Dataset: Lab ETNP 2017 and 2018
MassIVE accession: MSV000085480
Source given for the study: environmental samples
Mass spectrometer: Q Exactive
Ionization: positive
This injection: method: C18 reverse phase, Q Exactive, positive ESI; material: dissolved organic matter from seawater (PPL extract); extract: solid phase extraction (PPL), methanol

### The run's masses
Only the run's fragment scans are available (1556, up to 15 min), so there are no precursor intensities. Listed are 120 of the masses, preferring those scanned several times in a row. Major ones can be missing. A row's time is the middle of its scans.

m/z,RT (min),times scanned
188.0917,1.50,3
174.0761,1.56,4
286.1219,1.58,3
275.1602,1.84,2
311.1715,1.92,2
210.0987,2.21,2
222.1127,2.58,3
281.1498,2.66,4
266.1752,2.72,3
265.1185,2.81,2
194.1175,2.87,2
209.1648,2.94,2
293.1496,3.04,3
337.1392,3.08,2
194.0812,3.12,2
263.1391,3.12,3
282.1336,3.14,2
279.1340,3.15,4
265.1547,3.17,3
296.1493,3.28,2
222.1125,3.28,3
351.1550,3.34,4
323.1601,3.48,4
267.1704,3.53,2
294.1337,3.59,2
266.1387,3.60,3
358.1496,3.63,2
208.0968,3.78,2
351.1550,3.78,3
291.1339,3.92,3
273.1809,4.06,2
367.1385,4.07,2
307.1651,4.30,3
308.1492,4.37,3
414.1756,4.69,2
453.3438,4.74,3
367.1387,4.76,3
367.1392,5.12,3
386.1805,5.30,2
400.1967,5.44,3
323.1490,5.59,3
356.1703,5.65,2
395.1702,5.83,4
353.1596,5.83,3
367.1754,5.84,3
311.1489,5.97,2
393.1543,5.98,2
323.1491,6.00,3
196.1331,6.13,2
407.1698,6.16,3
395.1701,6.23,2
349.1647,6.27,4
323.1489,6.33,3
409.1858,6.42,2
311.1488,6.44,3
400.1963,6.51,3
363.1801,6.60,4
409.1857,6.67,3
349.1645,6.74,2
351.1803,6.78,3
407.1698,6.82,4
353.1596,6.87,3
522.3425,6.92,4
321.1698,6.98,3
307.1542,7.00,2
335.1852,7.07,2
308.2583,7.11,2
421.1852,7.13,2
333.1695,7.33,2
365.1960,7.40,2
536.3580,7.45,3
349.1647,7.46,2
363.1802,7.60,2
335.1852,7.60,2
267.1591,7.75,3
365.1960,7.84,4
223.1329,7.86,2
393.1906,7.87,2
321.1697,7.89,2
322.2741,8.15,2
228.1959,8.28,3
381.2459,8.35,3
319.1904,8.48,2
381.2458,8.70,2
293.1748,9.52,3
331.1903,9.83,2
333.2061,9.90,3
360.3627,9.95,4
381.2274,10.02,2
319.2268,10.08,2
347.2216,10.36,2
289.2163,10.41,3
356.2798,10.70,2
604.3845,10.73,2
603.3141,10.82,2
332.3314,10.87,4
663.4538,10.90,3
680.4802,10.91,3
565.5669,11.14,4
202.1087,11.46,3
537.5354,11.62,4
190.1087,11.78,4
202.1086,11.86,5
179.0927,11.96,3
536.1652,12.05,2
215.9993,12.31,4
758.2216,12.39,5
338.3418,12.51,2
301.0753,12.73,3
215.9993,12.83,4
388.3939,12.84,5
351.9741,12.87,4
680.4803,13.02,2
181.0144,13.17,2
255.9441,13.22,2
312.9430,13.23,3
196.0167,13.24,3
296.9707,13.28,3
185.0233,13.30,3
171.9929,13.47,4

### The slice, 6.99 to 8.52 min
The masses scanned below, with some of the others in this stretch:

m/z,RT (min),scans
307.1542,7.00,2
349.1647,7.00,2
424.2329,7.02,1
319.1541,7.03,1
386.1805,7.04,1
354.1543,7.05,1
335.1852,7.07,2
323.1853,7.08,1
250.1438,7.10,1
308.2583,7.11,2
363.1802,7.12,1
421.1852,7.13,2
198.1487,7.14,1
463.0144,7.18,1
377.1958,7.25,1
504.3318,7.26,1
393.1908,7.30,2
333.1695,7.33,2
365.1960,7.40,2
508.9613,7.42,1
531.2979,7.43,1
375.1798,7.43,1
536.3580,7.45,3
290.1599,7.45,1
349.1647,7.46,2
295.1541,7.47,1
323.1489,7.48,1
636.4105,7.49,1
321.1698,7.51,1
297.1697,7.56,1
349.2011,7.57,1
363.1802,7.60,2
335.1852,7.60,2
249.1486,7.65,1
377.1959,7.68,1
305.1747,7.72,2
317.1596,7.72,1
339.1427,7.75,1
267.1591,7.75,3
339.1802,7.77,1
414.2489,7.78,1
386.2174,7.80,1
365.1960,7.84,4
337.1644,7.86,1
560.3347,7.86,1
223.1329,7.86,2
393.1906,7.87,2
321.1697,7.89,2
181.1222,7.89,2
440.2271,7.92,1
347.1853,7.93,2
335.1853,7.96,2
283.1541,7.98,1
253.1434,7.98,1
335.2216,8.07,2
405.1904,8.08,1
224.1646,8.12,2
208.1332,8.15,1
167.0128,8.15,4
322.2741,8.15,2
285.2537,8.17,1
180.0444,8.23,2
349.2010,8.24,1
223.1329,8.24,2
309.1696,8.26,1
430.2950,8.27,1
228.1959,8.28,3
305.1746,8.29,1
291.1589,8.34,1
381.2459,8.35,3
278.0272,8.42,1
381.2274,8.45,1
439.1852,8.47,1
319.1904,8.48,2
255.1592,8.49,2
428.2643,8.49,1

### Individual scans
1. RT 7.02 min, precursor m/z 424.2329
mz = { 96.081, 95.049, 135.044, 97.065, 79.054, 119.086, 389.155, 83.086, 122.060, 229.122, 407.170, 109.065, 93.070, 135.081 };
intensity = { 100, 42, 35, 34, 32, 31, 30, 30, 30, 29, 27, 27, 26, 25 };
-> Ion formula C22H34NO7+; adduct and structure open. Confidence 0.99.
Fragment ions: 229.122 C15H17O2+; 135.081 C9H11O+; 135.044 C8H7O2+; 122.060 C7H8NO+; 119.086 C9H11+; 109.065 C7H9O+; 97.065 C6H9O+; 96.081 C6H10N+; 95.049 C6H7O+; 93.070 C7H9+; 83.086 C6H11+; 79.054 C6H7+

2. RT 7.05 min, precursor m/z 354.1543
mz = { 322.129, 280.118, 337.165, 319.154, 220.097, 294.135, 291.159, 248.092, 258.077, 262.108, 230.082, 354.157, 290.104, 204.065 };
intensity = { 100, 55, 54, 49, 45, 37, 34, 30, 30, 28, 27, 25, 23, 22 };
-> C17H24NO7+; most likely C17H23NO7 as [M+H]+. No structure assigned. Confidence 0.78.
Fragment ions: 354.157 precursor; 322.129 C16H20NO6+; 280.118 C14H18NO5+; 262.108 C14H16NO4+; 258.077 C14H12NO4+; 248.092 C13H14NO4+; 220.097 C12H14NO3+; 204.065 C11H10NO3+

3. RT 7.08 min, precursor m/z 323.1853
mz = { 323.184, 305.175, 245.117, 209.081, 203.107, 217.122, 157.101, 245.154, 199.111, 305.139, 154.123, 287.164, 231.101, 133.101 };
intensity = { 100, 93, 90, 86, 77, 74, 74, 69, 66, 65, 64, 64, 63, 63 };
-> C18H27O5+; most likely C18H26O5 as [M+H]+. No structure assigned. Confidence 0.76.
Fragment ions: 323.184 precursor; 305.175 C18H25O4+; 287.164 C18H23O3+; 245.154 C16H21O2+; 245.117 C15H17O3+; 217.122 C14H17O2+; 209.081 C11H13O4+; 203.107 C13H15O2+; 157.101 C12H13+; 133.101 C10H13+

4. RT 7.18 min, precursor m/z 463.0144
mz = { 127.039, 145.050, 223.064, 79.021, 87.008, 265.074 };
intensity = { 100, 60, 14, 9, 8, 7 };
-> By mass alone: 145.050 C6H9O4+, 127.039 C6H7O3+, 87.008 C3H3O3+. Formula candidates: C14H16N4O8PS2+, score 0.25. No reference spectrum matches.

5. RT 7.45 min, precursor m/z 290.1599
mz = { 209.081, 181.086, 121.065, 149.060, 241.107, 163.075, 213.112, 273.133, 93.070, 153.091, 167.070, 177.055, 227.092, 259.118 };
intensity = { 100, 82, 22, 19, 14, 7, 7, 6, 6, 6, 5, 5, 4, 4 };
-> C13H24NO6+; most likely C13H20O6 as [M+NH4]+. No structure assigned. Confidence 0.99.
Ranked candidates for C13H20O6 [M+NH4]+: trimethyl hept-4-ene-1,1,7-tricarboxylate, COC(=O)CCC=CCCC(C(=O)OC)C(=O)OC 0.11; C=C(C(=O)OC)C(CCCCC(=O)OC)C(=O)OC (in silico) 0.03; other 0.86
Fragment ions: 273.133 C13H21O6+; 259.118 C12H19O6+; 241.107 C12H17O5+; 227.092 C11H15O5+; 213.112 C11H17O4+; 209.081 C11H13O4+; 181.086 C10H13O3+; 177.055 C10H9O3+; 163.075 C10H11O2+; 153.091 C9H13O2+; 149.060 C9H9O2+; 121.065 C8H9O+; 93.070 C7H9+

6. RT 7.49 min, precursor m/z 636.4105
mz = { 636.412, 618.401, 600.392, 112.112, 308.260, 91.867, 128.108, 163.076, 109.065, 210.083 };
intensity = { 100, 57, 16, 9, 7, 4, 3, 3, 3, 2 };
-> Losses from the precursor: H2O to 618.401. By mass alone: 112.112 C7H14N+. No formula scored well. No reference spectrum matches.

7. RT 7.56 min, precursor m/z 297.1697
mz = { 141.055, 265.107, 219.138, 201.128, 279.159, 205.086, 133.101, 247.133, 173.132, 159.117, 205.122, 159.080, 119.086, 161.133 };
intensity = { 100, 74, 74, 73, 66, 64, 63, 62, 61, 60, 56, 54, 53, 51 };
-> C16H25O5+; most likely C16H24O5 as [M+H]+. No structure assigned. Confidence 0.86.
Fragment ions: 279.159 C16H23O4+; 247.133 C15H19O3+; 219.138 C14H19O2+; 205.122 C13H17O2+; 201.128 C14H17O+; 173.132 C13H17+; 161.133 C12H17+; 159.117 C12H15+; 159.080 C11H11O+; 141.055 C7H9O3+; 133.101 C10H13+; 119.086 C9H11+

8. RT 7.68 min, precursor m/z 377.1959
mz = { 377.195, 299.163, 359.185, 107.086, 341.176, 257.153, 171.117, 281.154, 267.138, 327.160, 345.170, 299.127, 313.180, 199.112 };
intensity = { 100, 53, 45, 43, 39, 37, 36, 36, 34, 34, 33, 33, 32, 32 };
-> C21H29O6+; most likely C21H28O6 as [M+H]+. No structure assigned. Confidence 0.83.
Ranked candidates for C21H28O6 [M+H]+: COC1=C(C)C2CC(=O)OC3CC4C(C)CC(=O)C(O)C4(C)C(C1=O)C32C 0.37; 12alpha-Hydroxy-13,18-dehydroparain, C=C1C(O)C(O)C2C3(C)C(=O)C(OC)=CC(C)C3CC3OC(=O)CC1C32C 0.07; other 0.56
Fragment ions: 377.195 precursor; 359.185 C21H27O5+; 345.170 C20H25O5+; 341.176 C21H25O4+; 327.160 C20H23O4+; 313.180 C20H25O3+; 299.127 C18H19O4+; 281.154 C19H21O2+; 267.138 C18H19O2+; 257.153 C17H21O2+; 199.112 C14H15O+; 171.117 C13H15+; 107.086 C8H11+

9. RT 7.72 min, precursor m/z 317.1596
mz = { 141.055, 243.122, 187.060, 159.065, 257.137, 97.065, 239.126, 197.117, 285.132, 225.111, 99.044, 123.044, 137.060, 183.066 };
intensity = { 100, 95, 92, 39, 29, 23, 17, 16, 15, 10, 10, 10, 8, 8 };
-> C15H25O7+; most likely C15H24O7 as [M+H]+. No structure assigned. Confidence 0.90.
Fragment ions: 243.122 C12H19O5+; 197.117 C11H17O3+; 187.060 C8H11O5+; 183.066 C9H11O4+; 159.065 C7H11O4+; 141.055 C7H9O3+; 137.060 C8H9O2+; 123.044 C7H7O2+; 99.044 C5H7O2+; 97.065 C6H9O+

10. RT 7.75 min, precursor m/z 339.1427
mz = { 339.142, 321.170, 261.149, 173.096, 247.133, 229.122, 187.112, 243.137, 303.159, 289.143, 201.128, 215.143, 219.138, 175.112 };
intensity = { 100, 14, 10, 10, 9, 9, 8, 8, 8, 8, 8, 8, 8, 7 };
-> Tentative composition C15H24NaO7+. Another ion of the same compound would help confirm this. Confidence 0.59.
Fragment ions: 339.142 precursor; 247.133 C15H19O3+; 219.138 C14H19O2+; 201.128 C14H17O+; 187.112 C13H15O+; 175.112 C12H15O+; 173.096 C12H13O+

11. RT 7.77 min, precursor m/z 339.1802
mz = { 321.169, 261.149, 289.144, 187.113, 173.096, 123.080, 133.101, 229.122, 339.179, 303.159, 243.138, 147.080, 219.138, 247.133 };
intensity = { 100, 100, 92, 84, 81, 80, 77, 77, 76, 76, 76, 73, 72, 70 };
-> C18H27O6+; most likely C18H26O6 as [M+H]+. No structure assigned. Confidence 0.86.
Fragment ions: 339.179 precursor; 321.169 C18H25O5+; 303.159 C18H23O4+; 289.144 C17H21O4+; 261.149 C16H21O3+; 247.133 C15H19O3+; 243.138 C16H19O2+; 229.122 C15H17O2+; 219.138 C14H19O2+; 187.113 C13H15O+; 173.096 C12H13O+; 147.080 C10H11O+; 133.101 C10H13+; 123.080 C8H11O+

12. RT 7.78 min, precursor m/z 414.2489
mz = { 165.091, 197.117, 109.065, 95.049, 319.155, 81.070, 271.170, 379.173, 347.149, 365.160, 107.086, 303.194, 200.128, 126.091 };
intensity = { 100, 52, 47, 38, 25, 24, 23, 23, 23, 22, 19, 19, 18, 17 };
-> C21H36NO7+; most likely C21H35NO7 as [M+H]+. No structure assigned. Confidence 0.85.
Fragment ions: 319.155 C18H23O5+; 271.170 C18H23O2+; 200.128 C10H18NO3+; 197.117 C11H17O3+; 165.091 C10H13O2+; 126.091 C7H12NO+; 109.065 C7H9O+; 107.086 C8H11+; 95.049 C6H7O+; 81.070 C6H9+

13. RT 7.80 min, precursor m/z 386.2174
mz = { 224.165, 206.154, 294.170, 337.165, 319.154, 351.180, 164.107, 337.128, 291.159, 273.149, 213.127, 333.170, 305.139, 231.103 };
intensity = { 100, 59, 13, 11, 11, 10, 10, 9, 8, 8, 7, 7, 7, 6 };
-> Ion formula C19H32NO7+; adduct and structure open. Confidence 0.99.
Fragment ions: 351.180 C19H27O6+; 337.165 C18H25O6+; 333.170 C19H25O5+; 319.154 C18H23O5+; 305.139 C17H21O5+; 294.170 C16H24NO4+; 291.159 C17H23O4+; 273.149 C17H21O3+; 224.165 C13H22NO2+; 206.154 C13H20NO+; 164.107 C10H14NO+

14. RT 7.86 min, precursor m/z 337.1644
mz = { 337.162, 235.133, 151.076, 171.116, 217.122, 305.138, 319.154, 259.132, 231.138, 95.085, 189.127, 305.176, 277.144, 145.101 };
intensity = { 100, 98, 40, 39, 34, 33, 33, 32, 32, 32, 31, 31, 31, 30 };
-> Losses from the precursor: H2O to 319.154, CH4O to 305.138, C2H4O2 to 277.144. By mass alone: 151.076 C9H11O2+, 145.101 C11H13+, 95.085 C7H11+. No formula scored well. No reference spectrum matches.

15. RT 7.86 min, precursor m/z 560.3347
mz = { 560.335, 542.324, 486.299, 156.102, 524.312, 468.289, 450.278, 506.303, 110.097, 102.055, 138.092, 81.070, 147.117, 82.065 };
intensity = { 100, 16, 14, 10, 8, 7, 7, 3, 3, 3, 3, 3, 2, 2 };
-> Losses from the precursor: H2O to 542.324, 3 H2O to 506.303. Formula candidates: C28H51NO8P+, score 0.87; C33H47NNaO5+, score 0.11. The first would be C28H50NO8P as [M+H]+. Under C28H51NO8P+: peaks explained: 542.324 C28H49NO7P+, 524.312 C28H47NO6P+, 506.303 C28H45NO5P+, 486.299 C25H45NO6P+, 468.289 C25H43NO5P+, 450.278 C25H41NO4P+, 156.102 C8H14NO2+, 147.117 C11H15+, 138.092 C8H12NO+, 110.097 C7H12N+, 102.055 C4H8NO2+, 82.065 C5H8N+, 81.070 C6H9+. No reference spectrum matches.

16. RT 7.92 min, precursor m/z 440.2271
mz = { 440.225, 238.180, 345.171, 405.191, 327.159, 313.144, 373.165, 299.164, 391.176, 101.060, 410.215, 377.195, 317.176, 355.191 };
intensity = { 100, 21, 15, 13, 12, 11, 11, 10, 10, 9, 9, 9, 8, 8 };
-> Losses from the precursor: H2O + NH3 to 405.191. By mass alone: 101.060 C5H9O2+. No formula scored well. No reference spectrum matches.

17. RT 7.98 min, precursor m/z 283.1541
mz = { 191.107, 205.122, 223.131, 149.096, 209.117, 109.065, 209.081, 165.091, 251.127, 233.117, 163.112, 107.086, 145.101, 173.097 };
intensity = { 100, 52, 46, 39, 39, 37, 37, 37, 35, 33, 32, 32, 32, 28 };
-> C15H23O5+; most likely C15H22O5 as [M+H]+. No structure assigned. Confidence 0.87.
Fragment ions: 251.127 C14H19O4+; 233.117 C14H17O3+; 209.117 C12H17O3+; 209.081 C11H13O4+; 205.122 C13H17O2+; 191.107 C12H15O2+; 173.097 C12H13O+; 165.091 C10H13O2+; 163.112 C11H15O+; 149.096 C10H13O+; 145.101 C11H13+; 109.065 C7H9O+; 107.086 C8H11+

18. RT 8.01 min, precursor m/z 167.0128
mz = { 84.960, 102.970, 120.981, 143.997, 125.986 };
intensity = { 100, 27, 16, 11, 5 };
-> Likely inorganic or metal-containing ion. Confidence 0.80.

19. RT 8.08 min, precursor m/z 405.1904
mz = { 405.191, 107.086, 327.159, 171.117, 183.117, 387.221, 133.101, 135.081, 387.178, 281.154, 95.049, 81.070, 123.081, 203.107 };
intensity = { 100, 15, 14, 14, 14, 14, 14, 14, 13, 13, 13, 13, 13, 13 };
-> C22H29O7+; most likely C22H28O7 as [M+H]+. No structure assigned. Confidence 0.71.
Fragment ions: 405.191 precursor; 327.159 C20H23O4+; 281.154 C19H21O2+; 203.107 C13H15O2+; 183.117 C14H15+; 171.117 C13H15+; 135.081 C9H11O+; 133.101 C10H13+; 123.081 C8H11O+; 107.086 C8H11+; 95.049 C6H7O+; 81.070 C6H9+

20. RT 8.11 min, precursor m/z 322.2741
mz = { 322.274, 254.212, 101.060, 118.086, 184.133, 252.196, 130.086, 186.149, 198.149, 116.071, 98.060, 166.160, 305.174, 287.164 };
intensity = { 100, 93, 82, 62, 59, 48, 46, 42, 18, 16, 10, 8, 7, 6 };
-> Ion formula C20H36NO2+; adduct and structure open. Confidence 0.95.
Fragment ions: 322.274 precursor; 254.212 C15H28NO2+; 252.196 C15H26NO2+; 198.149 C11H20NO2+; 186.149 C10H20NO2+; 184.133 C10H18NO2+; 166.160 C11H20N+; 130.086 C6H12NO2+; 118.086 C5H12NO2+; 116.071 C5H10NO2+; 101.060 C5H9O2+; 98.060 C5H8NO+

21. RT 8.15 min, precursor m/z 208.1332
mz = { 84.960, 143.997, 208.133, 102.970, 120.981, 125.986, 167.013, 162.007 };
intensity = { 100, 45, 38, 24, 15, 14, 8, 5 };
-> Tentative composition C12H18NO2+. Some main peaks are unassigned, so the spectrum may be mixed.

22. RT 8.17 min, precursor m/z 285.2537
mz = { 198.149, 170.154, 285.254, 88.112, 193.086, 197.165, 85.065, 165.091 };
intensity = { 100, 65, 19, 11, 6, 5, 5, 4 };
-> Tentatively N,N'-dipentylhexanediamide, CCCCCNC(=O)CCCCC(=O)NCCCCC (C16H32N2O2, [M+H]+). Confidence 0.56. Likely class: Fatty Acyls.
Ranked candidates for C16H32N2O2 [M+H]+: N,N'-dipentylhexanediamide, CCCCCNC(=O)CCCCC(=O)NCCCCC 0.56; N,N'-bis(3-methylbutyl)hexanediamide, CC(C)CCNC(=O)CCCCC(=O)NCCC(C)C 0.06; other 0.38
Fragment ions: 285.254 precursor; 198.149 C11H20NO2+; 197.165 C11H21N2O+; 170.154 C10H20NO+; 88.112 C5H14N+; 85.065 C5H9O+

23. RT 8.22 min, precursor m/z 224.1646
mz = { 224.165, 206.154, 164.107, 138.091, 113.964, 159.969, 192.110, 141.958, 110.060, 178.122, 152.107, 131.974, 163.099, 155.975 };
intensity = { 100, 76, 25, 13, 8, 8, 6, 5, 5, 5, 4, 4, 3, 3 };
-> C13H22NO2+; most likely C13H21NO2 as [M+H]+. No structure assigned. Confidence 0.85.
Fragment ions: 224.165 precursor; 206.154 C13H20NO+; 178.122 C11H16NO+; 164.107 C10H14NO+; 152.107 C9H14NO+; 138.091 C8H12NO+; 110.060 C6H8NO+

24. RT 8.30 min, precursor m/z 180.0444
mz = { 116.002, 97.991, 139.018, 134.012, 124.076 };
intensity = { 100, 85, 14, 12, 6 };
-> Probably not a sample metabolite as such: calcium adduct ion, CaC6H10N3O+. Confidence 0.90.

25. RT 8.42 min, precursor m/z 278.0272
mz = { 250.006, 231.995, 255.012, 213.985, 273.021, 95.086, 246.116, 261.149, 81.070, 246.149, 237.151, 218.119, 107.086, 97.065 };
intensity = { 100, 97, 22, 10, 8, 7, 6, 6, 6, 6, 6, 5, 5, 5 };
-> Likely metal adduct ion. Confidence 0.59.

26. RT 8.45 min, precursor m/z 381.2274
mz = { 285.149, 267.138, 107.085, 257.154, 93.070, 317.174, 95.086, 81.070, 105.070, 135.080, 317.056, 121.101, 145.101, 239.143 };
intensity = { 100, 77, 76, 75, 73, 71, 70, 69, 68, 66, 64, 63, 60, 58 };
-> Tentative composition C21H33O6+. Another ion of the same compound would help confirm this. Confidence 0.77.
Fragment ions: 317.174 C19H25O4+; 285.149 C18H21O3+; 267.138 C18H19O2+; 145.101 C11H13+; 135.080 C9H11O+; 121.101 C9H13+; 107.085 C8H11+; 105.070 C8H9+; 95.086 C7H11+; 93.070 C7H9+; 81.070 C6H9+

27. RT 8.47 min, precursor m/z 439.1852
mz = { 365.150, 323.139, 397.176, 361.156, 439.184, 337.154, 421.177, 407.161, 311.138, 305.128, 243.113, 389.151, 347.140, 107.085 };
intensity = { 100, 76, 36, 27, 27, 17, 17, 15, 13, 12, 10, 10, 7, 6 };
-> C24H27N2O6+; most likely C24H26N2O6 as [M+H]+. No structure assigned. Confidence 0.85.
Fragment ions: 439.184 precursor; 421.177 C24H25N2O5+; 407.161 C23H23N2O5+; 397.176 C22H25N2O5+; 389.151 C23H21N2O4+; 365.150 C21H21N2O4+; 361.156 C22H21N2O3+; 337.154 C20H21N2O3+; 323.139 C19H19N2O3+; 243.113 C14H15N2O2+; 107.085 C8H11+

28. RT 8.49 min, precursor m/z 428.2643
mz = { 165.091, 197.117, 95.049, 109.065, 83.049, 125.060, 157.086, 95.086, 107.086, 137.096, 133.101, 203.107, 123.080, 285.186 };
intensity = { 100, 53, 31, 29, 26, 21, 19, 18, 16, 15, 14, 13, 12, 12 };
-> C22H38NO7+; most likely C22H37NO7 as [M+H]+. No structure assigned. Confidence 0.87.
Fragment ions: 285.186 C19H25O2+; 203.107 C13H15O2+; 197.117 C11H17O3+; 165.091 C10H13O2+; 157.086 C8H13O3+; 137.096 C9H13O+; 133.101 C10H13+; 125.060 C7H9O2+; 123.080 C8H11O+; 109.065 C7H9O+; 107.086 C8H11+; 95.086 C7H11+; 95.049 C6H7O+; 83.049 C5H7O+

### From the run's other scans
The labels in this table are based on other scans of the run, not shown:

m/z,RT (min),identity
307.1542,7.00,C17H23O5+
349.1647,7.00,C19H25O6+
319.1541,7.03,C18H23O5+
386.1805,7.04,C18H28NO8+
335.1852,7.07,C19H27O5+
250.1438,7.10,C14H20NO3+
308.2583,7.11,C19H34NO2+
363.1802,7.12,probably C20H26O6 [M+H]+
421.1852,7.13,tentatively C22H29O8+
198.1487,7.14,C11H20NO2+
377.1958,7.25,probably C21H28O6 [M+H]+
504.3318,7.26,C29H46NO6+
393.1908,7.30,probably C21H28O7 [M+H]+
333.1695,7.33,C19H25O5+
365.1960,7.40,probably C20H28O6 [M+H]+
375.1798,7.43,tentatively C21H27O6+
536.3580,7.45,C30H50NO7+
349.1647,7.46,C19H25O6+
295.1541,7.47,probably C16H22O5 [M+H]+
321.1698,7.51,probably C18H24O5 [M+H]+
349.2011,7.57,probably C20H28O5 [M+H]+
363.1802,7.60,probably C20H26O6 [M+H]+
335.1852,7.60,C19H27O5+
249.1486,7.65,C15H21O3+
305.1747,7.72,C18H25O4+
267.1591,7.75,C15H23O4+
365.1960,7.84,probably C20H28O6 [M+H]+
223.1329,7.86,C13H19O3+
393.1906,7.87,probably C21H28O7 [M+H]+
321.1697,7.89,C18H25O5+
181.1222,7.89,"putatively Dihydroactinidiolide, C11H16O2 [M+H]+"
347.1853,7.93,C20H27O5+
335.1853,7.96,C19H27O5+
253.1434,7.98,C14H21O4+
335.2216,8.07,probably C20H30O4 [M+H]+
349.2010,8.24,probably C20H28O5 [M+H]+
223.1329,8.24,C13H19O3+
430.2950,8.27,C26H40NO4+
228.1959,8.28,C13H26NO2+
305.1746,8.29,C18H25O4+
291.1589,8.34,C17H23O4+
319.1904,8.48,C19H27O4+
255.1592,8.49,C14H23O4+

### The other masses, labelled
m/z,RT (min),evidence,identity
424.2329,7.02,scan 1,C22H34NO7+
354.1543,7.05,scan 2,probably C17H23NO7 [M+H]+
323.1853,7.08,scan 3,probably C18H26O5 [M+H]+
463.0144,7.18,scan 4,unknown
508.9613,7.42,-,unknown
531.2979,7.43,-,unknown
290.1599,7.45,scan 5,probably C13H20O6 [M+NH4]+
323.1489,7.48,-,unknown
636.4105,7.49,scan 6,unknown
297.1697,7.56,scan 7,probably C16H24O5 [M+H]+
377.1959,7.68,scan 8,probably C21H28O6 [M+H]+
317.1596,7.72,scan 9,probably C15H24O7 [M+H]+
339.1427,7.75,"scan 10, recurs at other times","tentatively C15H24NaO7+ (perhaps background, or a peak's tail)"
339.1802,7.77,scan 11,probably C18H26O6 [M+H]+
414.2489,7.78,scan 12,probably C21H35NO7 [M+H]+
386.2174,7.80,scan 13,C19H32NO7+
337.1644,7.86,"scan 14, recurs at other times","unknown (perhaps background, or a peak's tail)"
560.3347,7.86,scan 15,unknown
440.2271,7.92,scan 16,unknown
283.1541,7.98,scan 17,probably C15H22O5 [M+H]+
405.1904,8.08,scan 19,probably C22H28O7 [M+H]+
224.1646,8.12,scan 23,probably C13H21NO2 [M+H]+
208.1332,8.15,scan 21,tentatively C12H18NO2+ (the spectrum may be mixed)
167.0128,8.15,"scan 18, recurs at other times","probably an inorganic or metal-containing ion (perhaps background, or a peak's tail)"
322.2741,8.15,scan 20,C20H36NO2+
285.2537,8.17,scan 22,"tentatively N,N'-dipentylhexanediamide, C16H32N2O2 [M+H]+, usually a lab contaminant"
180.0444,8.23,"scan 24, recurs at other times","probably a calcium adduct ion (perhaps background, or a peak's tail)"
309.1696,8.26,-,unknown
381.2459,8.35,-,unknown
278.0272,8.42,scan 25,probably a metal adduct ion
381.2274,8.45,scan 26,tentatively C21H33O6+
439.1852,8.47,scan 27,probably C24H26N2O6 [M+H]+
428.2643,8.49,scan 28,probably C22H37NO7 [M+H]+